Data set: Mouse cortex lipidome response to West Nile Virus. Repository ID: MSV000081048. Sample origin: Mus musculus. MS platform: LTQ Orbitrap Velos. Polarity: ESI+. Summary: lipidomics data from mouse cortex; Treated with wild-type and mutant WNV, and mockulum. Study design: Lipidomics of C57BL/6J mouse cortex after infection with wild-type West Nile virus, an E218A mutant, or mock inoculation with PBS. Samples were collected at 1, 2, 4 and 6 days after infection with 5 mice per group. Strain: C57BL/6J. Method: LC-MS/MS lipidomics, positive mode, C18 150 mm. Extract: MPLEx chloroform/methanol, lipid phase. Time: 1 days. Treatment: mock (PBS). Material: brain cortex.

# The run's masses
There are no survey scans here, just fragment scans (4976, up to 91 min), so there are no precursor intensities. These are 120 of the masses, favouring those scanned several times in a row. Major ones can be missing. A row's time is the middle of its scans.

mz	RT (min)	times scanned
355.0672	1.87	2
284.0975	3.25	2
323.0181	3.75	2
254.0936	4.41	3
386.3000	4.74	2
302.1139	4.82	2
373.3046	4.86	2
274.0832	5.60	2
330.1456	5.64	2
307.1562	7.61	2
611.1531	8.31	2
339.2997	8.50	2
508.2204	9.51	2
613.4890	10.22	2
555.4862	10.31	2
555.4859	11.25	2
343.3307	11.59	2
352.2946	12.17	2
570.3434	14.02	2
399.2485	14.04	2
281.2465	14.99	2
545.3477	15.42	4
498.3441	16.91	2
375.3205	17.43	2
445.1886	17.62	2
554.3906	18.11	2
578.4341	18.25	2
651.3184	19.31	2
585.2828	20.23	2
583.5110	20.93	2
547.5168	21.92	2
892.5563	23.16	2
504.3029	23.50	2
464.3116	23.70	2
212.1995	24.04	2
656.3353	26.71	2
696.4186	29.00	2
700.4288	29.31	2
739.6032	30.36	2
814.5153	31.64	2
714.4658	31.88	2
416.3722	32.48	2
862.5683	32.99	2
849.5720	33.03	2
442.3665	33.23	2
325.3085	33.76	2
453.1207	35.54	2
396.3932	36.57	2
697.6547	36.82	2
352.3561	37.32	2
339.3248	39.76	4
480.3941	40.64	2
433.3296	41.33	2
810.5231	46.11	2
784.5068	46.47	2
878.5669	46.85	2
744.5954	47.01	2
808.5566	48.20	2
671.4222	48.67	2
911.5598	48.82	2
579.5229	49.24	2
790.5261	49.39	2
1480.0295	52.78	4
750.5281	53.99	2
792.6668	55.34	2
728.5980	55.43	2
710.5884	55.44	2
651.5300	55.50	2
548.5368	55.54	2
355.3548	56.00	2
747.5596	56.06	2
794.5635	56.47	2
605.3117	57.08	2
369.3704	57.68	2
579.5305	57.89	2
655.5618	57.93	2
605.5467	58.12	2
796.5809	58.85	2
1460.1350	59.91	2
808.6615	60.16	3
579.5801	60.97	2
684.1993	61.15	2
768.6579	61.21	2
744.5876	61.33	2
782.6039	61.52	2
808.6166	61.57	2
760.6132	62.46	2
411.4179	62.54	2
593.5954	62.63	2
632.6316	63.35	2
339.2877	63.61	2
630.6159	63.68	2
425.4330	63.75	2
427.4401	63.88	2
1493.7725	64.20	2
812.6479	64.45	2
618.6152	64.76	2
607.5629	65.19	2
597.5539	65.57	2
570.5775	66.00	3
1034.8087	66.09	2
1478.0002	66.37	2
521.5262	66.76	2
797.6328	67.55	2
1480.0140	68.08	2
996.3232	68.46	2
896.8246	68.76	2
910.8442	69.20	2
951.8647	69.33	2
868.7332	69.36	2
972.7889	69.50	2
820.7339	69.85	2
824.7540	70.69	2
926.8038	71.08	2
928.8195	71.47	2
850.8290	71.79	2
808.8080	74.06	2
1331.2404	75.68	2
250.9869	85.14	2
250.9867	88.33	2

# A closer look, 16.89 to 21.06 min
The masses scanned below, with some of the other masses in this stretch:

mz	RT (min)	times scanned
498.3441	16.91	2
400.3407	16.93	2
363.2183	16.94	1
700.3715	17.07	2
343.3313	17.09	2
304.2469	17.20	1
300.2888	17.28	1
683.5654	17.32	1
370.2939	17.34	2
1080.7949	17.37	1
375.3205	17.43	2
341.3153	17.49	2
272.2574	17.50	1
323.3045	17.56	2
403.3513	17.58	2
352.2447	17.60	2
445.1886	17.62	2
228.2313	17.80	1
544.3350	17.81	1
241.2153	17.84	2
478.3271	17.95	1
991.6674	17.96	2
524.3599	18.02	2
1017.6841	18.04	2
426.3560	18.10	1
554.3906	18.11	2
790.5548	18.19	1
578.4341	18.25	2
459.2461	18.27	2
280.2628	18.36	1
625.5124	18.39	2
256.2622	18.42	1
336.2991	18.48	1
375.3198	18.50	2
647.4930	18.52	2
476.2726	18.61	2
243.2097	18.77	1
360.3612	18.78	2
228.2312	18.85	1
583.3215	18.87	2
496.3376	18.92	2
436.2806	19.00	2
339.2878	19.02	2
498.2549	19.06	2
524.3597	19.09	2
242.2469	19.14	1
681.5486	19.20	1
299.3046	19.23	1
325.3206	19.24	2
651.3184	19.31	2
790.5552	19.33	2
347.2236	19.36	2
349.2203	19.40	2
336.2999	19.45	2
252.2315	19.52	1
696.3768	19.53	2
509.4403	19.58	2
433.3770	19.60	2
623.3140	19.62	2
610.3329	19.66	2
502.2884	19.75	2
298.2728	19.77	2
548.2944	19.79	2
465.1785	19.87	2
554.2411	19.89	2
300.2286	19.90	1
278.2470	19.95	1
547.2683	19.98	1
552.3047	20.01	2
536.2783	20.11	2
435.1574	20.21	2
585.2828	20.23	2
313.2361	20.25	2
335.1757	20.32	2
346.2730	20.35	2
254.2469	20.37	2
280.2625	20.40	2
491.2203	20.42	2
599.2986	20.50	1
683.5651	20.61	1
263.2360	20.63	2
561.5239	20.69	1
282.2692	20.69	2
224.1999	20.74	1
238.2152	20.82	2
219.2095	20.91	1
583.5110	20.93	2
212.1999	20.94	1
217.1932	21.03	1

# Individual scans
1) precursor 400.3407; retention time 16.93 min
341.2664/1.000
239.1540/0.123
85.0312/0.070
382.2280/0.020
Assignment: Composition C23H46NO4+; not identified further. Class: Fatty Acyls.
Peak assignments: 341.2664 C20H37O4+ (loss of C3H9N)

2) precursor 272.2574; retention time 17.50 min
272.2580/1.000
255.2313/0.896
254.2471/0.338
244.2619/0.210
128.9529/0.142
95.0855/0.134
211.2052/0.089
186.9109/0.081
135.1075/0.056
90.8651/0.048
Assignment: Likely formula C16H33NO2 ([M+H]+, ion C16H34NO2+). Class: Organonitrogen compounds.
Peak assignments: 272.2580 C16H34NO2+ precursor; 255.2313 C16H31O2+ (loss of NH3); 254.2471 C16H32NO+ (loss of H2O); 244.2619 C15H34NO+ (loss of CO); 211.2052 C14H27O+ (loss of C2H7NO); 95.0855 C7H11+
Chance of each structure for C16H33NO2 [M+H]+: Myristoyl Ethanolamide, CCCCCCCCCCCCCC(=O)NCCO 0.17; not listed 0.83

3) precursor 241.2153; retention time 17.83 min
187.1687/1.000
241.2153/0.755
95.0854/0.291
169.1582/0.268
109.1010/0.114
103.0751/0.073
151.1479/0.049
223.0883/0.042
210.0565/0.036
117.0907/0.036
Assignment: Composition C15H29O2+; not identified further. Class: Fatty Acyls.
Peak assignments: 241.2153 C15H29O2+ precursor; 187.1687 C11H23O2+ (loss of C4H6); 169.1582 C11H21O+ (loss of C4H8O); 151.1479 C11H19+ (loss of C4H10O2); 109.1010 C8H13+ (loss of C7H16O2); 103.0751 C5H11O2+ (loss of C10H18); 95.0854 C7H11+ (loss of C8H18O2)

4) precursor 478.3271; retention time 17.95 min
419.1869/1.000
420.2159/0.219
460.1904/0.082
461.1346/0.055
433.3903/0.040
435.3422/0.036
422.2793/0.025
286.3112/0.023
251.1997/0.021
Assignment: Best ion formula, uncertain: C24H49NO6P+.

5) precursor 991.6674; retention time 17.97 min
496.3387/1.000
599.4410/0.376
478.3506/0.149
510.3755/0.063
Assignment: Composition C48H101N2O14P2+; not identified further. This scan alone may not settle the call.
Peak assignments: 599.4410 C29H64N2O8P+; 478.3506 C28H48NO5+

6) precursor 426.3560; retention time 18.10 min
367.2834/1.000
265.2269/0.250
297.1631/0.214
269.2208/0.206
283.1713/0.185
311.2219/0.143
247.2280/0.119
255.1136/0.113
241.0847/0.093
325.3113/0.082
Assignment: Best ion formula, uncertain: C25H48NO4+.
Peak assignments: 367.2834 C22H39O4+ (loss of C3H9N); 311.2219 C18H31O4+ (loss of C7H17N); 247.2280 C17H29N+•

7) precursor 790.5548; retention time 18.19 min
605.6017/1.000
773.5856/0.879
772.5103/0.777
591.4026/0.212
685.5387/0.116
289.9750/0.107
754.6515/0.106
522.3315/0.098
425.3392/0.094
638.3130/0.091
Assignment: Best ion formula, uncertain: C42H81NO10P+.

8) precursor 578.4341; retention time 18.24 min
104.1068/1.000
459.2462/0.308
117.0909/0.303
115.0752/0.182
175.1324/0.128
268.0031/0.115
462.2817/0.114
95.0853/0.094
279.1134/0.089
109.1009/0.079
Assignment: Fragments with one fitting formula: 117.0909 C6H13O2+, 115.0752 C6H11O2+, 109.1009 C8H13+, 104.1068 C5H14NO+, 95.0853 C7H11+. Possible markers: 104.1068 (choline). Formula: undetermined. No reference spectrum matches.

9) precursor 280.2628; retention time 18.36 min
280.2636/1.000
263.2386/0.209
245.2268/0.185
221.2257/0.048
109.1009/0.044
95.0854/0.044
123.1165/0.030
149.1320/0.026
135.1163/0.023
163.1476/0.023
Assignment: Composition C18H34NO+; not identified further.
Peak assignments: 280.2636 C18H34NO+ precursor; 245.2268 C18H29+ (loss of H2O + NH3); 221.2257 C16H29+ (loss of C2H5NO); 163.1476 C12H19+ (loss of C6H15NO); 149.1320 C11H17+ (loss of C7H17NO); 135.1163 C10H15+ (loss of C8H19NO); 123.1165 C9H15+ (loss of C9H19NO); 109.1009 C8H13+ (loss of C10H21NO); 95.0854 C7H11+ (loss of C11H23NO)

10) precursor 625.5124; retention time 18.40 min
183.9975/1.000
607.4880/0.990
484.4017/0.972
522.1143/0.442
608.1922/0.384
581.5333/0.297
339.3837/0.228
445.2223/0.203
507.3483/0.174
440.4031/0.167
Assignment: Best ion formula, uncertain: C36H69N2O6+. This ion alone may not settle the call. Some main peaks are unassigned, so the spectrum may be mixed.

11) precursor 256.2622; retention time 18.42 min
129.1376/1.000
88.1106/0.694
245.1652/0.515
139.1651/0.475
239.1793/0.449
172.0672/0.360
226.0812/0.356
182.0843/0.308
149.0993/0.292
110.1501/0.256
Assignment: Best ion formula, uncertain: C16H34NO+. This scan alone may not settle the call.

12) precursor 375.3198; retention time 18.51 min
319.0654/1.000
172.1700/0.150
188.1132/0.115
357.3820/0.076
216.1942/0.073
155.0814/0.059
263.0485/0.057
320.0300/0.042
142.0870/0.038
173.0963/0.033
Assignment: Fragments with one fitting formula: 172.1700 C10H22NO+, 155.0814 C7H11N2O2+. Formula: undetermined. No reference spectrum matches.

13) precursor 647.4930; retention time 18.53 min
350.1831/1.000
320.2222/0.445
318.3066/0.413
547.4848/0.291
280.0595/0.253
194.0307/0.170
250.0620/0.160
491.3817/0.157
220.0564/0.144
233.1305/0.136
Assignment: Best ion formula, uncertain: C36H68N2NaO6+. This scan alone may not settle the call.

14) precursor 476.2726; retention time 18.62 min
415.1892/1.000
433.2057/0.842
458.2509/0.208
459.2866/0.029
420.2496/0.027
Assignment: Composition C21H44NNaO7P+; not identified further. This scan alone may not settle the call. Some main peaks are unassigned, so the spectrum may be mixed.

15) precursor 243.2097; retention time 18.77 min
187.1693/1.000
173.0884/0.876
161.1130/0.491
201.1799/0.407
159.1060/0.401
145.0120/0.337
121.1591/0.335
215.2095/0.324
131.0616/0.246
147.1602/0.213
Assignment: Composition C18H27+; not identified further. This scan alone may not settle the call. Some main peaks are unassigned, so the spectrum may be mixed.

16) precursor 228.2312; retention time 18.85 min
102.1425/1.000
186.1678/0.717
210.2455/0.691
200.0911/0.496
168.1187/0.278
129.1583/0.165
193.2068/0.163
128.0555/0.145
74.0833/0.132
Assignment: Best ion formula, uncertain: C14H30NO+. This scan alone may not settle the call. Some main peaks are unassigned, so the spectrum may be mixed.

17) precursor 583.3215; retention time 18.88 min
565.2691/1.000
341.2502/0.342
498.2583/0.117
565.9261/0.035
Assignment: Best ion formula, uncertain: C27H52O11P+. This scan alone may not settle the call. Some main peaks are unassigned, so the spectrum may be mixed.

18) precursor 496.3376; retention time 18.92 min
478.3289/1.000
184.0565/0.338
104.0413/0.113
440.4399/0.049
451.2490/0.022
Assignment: Best ion formula, uncertain: C24H51NO7P+. May be an in-source fragment.
Peak assignments: 478.3289 C24H49NO6P+ (loss of H2O)

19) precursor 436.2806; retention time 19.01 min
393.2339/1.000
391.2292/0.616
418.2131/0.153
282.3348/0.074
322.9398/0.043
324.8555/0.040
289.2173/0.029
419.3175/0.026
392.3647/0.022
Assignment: Composition C21H43NO6P+; not identified further. This scan alone may not settle the call. Some main peaks are unassigned, so the spectrum may be mixed.

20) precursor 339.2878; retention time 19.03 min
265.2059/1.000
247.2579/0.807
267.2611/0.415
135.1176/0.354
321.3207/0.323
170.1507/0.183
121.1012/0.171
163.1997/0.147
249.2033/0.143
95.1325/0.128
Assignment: Fragments with one fitting formula: 121.1012 C9H13+. Formula: undetermined. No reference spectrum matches.

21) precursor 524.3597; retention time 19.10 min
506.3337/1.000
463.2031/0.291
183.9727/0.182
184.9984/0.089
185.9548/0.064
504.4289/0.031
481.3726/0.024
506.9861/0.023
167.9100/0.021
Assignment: Best ion formula, uncertain: C26H53NO7P+. What was isolated is the M+2 isotope of that ion.

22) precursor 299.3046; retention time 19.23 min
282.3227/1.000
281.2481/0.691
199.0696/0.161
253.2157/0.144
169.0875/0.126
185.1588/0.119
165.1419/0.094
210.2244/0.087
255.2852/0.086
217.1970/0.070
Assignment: Best ion formula, uncertain: C18H39N2O+. This scan alone may not settle the call. Some main peaks are unassigned, so the spectrum may be mixed.

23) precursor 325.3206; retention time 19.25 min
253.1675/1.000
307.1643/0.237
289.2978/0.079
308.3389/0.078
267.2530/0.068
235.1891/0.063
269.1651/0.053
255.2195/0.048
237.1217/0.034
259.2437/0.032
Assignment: Best ion formula, uncertain: C20H41N2O+. This scan alone may not settle the call. Some main peaks are unassigned, so the spectrum may be mixed.

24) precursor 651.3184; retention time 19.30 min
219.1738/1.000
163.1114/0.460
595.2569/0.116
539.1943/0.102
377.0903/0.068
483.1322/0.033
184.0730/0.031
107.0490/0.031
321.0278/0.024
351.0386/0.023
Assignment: Precursor loses C4H8 to 595.2569. Candidate ion formulas, none certain: C30H51O15+, score 0.85. If right, neutral C30H50O15, [M+H]+. Assuming C30H51O15+: fragments: 595.2569 C26H43O15+, 539.1943 C22H35O15+, 377.0903 C11H21O14+, 219.1738 C15H23O+, 163.1114 C11H15O+. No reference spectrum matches.

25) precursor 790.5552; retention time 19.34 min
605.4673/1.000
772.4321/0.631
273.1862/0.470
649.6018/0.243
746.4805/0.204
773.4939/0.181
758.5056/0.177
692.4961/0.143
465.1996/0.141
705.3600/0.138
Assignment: Best ion formula, uncertain: C42H81NO10P+.

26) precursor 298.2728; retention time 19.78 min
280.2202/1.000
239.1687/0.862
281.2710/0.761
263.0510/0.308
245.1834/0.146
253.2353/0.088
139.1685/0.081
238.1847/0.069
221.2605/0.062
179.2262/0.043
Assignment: Likely formula C18H35NO2 ([M+H]+, ion C18H36NO2+). Some main peaks are unassigned, so the spectrum may be mixed.

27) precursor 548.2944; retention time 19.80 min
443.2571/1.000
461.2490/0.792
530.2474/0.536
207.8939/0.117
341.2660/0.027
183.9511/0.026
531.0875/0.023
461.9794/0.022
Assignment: Composition C24H48NNaO9P+; not identified further. This scan alone may not settle the call.

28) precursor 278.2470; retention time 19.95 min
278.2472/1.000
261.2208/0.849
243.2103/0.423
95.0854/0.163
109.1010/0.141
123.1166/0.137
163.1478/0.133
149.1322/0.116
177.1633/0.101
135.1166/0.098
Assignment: Composition C18H32NO+; not identified further. This scan alone may not settle the call.
Peak assignments: 278.2472 C18H32NO+ precursor; 261.2208 C18H29O+ (loss of NH3); 243.2103 C18H27+ (loss of H2O + NH3); 177.1633 C13H21+ (loss of C5H11NO); 163.1478 C12H19+ (loss of C6H13NO); 149.1322 C11H17+ (loss of C7H15NO); 135.1166 C10H15+ (loss of C8H17NO); 123.1166 C9H15+ (loss of C9H17NO); 109.1010 C8H13+ (loss of C10H19NO); 95.0854 C7H11+ (loss of C11H21NO)

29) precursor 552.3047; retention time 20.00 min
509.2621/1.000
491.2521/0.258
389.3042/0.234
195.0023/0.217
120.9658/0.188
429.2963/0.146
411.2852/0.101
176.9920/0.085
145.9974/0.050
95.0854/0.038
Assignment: Tentatively the lipid LPE 22:4 (C27H48NO7P, [M+Na]+).
Peak assignments: 509.2621 C25H43NaO7P+ (loss of C2H5N); 491.2521 C25H41NaO6P+ (loss of C2H7NO); 411.2852 C25H40NaO3+ (loss of C2H8NO4P); 389.3042 C25H41O3+ (loss of C2H7NNaO4P); 195.0023 C3H9NaO6P+; 176.9920 C3H7NaO5P+; 145.9974 C2H6NNaO3P+

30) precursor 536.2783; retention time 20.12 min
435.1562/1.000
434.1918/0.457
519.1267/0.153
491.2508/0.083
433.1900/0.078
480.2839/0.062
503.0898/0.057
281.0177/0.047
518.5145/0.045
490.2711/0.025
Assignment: Candidate ion formulas, none certain: C35H38NO4+, score 0.55. Assuming C35H38NO4+: fragment formulas: 435.1562 C29H23O4+, 434.1918 C33H24N+. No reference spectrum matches.

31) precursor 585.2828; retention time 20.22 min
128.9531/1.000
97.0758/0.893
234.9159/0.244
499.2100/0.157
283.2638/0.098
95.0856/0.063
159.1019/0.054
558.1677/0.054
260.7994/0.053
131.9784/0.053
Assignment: Fragments with one fitting formula: 159.1019 C8H15O3+, 97.0758 C5H9N2+, 95.0856 C7H11+. Formula: undetermined. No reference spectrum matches.

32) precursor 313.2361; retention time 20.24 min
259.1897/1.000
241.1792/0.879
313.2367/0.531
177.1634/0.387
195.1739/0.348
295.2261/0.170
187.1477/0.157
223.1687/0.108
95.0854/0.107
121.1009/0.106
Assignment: Best ion formula, uncertain: C18H33O4+.
Peak assignments: 313.2367 C18H33O4+ precursor; 295.2261 C18H31O3+ (loss of H2O); 259.1897 C14H27O4+ (loss of C4H6); 241.1792 C14H25O3+ (loss of C4H8O); 223.1687 C14H23O2+ (loss of C4H10O2); 195.1739 C13H23O+ (loss of C5H10O3); 177.1634 C13H21+ (loss of C5H12O4); 121.1009 C9H13+ (loss of C9H20O4); 95.0854 C7H11+
Chance of each structure for C18H32O4 [M+H]+: 1,6-dioxacycloicosane-7,20-dione, O=C1CCCCCCCCCCCCC(=O)OCCCCO1 0.38; not listed 0.62

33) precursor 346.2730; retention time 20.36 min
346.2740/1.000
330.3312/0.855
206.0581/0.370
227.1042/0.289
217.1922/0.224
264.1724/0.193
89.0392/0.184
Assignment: Best ion formula, uncertain: C22H36NO2+. Some main peaks are unassigned, so the spectrum may be mixed.

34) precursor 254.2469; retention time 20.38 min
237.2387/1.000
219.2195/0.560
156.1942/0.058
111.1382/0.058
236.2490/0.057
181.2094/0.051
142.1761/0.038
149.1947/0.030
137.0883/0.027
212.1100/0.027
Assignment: Composition C16H32NO+; not identified further. This scan alone may not settle the call. Some main peaks are unassigned, so the spectrum may be mixed.

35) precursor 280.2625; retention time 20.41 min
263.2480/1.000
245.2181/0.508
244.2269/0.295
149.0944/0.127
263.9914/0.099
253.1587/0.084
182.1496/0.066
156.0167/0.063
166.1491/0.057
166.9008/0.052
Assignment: Composition C18H34NO+; not identified further. This scan alone may not settle the call. Some main peaks are unassigned, so the spectrum may be mixed.

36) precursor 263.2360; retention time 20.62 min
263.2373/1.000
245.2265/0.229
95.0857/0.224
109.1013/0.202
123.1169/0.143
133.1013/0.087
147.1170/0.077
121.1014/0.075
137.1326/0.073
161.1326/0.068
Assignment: Composition C18H31O+; not identified further. Class: Fatty Acyls.
Peak assignments: 263.2373 C18H31O+ precursor; 245.2265 C18H29+ (loss of H2O); 161.1326 C12H17+ (loss of C6H14O); 147.1170 C11H15+ (loss of C7H16O); 137.1326 C10H17+ (loss of C8H14O); 133.1013 C10H13+ (loss of C8H18O); 123.1169 C9H15+ (loss of C9H16O); 121.1014 C9H13+ (loss of C9H18O); 109.1013 C8H13+ (loss of C10H18O); 95.0857 C7H11+ (loss of C11H20O)

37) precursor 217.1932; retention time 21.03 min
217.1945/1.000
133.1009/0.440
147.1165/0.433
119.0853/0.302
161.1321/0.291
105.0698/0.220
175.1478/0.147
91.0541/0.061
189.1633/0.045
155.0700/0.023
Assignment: Composition C16H25+; not identified further.
Peak assignments: 217.1945 C16H25+ precursor; 189.1633 C14H21+ (loss of C2H4); 175.1478 C13H19+ (loss of C3H6); 161.1321 C12H17+ (loss of C4H8); 147.1165 C11H15+ (loss of C5H10); 133.1009 C10H13+ (loss of C6H12); 119.0853 C9H11+ (loss of C7H14); 105.0698 C8H9+ (loss of C8H16); 91.0541 C7H7+ (loss of C9H18)

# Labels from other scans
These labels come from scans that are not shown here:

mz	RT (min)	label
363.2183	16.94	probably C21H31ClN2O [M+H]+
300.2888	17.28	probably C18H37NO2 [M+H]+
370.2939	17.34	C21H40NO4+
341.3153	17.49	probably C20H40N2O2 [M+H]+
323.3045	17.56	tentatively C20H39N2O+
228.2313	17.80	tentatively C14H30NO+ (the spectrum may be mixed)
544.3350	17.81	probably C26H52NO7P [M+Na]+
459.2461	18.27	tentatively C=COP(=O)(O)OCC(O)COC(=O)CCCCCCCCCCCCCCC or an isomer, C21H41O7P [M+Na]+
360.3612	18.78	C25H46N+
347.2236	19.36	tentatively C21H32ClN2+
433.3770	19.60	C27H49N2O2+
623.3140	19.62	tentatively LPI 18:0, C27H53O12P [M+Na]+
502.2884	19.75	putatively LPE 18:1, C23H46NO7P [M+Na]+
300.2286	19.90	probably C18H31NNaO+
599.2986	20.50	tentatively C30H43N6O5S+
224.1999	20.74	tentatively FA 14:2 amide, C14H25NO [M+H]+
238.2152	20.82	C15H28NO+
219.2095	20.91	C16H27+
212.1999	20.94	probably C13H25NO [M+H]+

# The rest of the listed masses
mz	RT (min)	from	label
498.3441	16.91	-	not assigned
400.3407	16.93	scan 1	C23H46NO4+
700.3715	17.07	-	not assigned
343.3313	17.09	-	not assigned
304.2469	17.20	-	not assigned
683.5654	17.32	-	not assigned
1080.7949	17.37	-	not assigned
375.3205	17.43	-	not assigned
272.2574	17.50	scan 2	probably C16H33NO2 [M+H]+
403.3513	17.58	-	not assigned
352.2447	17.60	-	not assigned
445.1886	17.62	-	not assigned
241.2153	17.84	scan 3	C15H29O2+
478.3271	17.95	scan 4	tentatively C24H49NO6P+
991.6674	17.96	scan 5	probably C48H101N2O14P2+
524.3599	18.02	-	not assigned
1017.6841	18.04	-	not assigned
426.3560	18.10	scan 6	tentatively C25H48NO4+
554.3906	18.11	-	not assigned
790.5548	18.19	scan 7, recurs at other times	tentatively C42H81NO10P+ (perhaps background, or a peak's tail)
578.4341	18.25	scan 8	not assigned
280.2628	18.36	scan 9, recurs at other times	C18H34NO+ (perhaps background, or a peak's tail)
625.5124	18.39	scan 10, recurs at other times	tentatively C36H69N2O6+ (the spectrum may be mixed) (perhaps background, or a peak's tail)
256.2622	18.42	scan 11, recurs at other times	tentatively C16H34NO+ (perhaps background, or a peak's tail)
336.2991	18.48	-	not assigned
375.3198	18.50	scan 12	not assigned
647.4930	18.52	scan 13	tentatively C36H68N2NaO6+
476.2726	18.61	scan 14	probably C21H44NNaO7P+ (the spectrum may be mixed)
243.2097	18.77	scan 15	probably C18H27+ (the spectrum may be mixed)
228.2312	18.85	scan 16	tentatively C14H30NO+ (the spectrum may be mixed)
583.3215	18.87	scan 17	tentatively C27H52O11P+ (the spectrum may be mixed)
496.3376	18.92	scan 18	tentatively C24H51NO7P+
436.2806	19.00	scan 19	probably C21H43NO6P+ (the spectrum may be mixed)
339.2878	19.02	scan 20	not assigned
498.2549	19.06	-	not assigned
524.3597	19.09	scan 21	perhaps an isotope peak of C26H53NO7P+
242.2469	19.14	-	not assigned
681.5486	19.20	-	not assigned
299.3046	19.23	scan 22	tentatively C18H39N2O+ (the spectrum may be mixed)
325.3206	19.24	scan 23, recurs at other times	tentatively C20H41N2O+ (the spectrum may be mixed) (perhaps background, or a peak's tail)
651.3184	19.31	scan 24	not assigned
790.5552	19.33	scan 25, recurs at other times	tentatively C42H81NO10P+ (perhaps background, or a peak's tail)
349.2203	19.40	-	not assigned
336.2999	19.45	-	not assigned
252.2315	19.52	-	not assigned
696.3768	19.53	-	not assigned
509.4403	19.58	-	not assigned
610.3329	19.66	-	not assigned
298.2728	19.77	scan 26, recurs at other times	probably C18H35NO2 [M+H]+ (the spectrum may be mixed) (perhaps background, or a peak's tail)
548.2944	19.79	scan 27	probably C24H48NNaO9P+
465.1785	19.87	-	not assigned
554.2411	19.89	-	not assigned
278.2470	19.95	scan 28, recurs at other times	probably C18H32NO+ (perhaps background, or a peak's tail)
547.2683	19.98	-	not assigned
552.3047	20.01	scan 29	tentatively LPE 22:4, C27H48NO7P [M+Na]+
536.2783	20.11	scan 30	not assigned
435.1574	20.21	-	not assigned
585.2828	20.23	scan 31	not assigned
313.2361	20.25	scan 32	tentatively C18H33O4+
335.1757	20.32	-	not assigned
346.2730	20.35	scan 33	tentatively C22H36NO2+ (the spectrum may be mixed)
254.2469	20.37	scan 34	probably C16H32NO+ (the spectrum may be mixed)
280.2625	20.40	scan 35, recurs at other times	probably C18H34NO+ (the spectrum may be mixed) (perhaps background, or a peak's tail)
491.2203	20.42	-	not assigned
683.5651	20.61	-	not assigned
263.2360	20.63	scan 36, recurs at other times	C18H31O+ (perhaps background, or a peak's tail)
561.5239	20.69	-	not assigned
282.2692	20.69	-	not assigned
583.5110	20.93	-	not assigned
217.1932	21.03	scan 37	C16H25+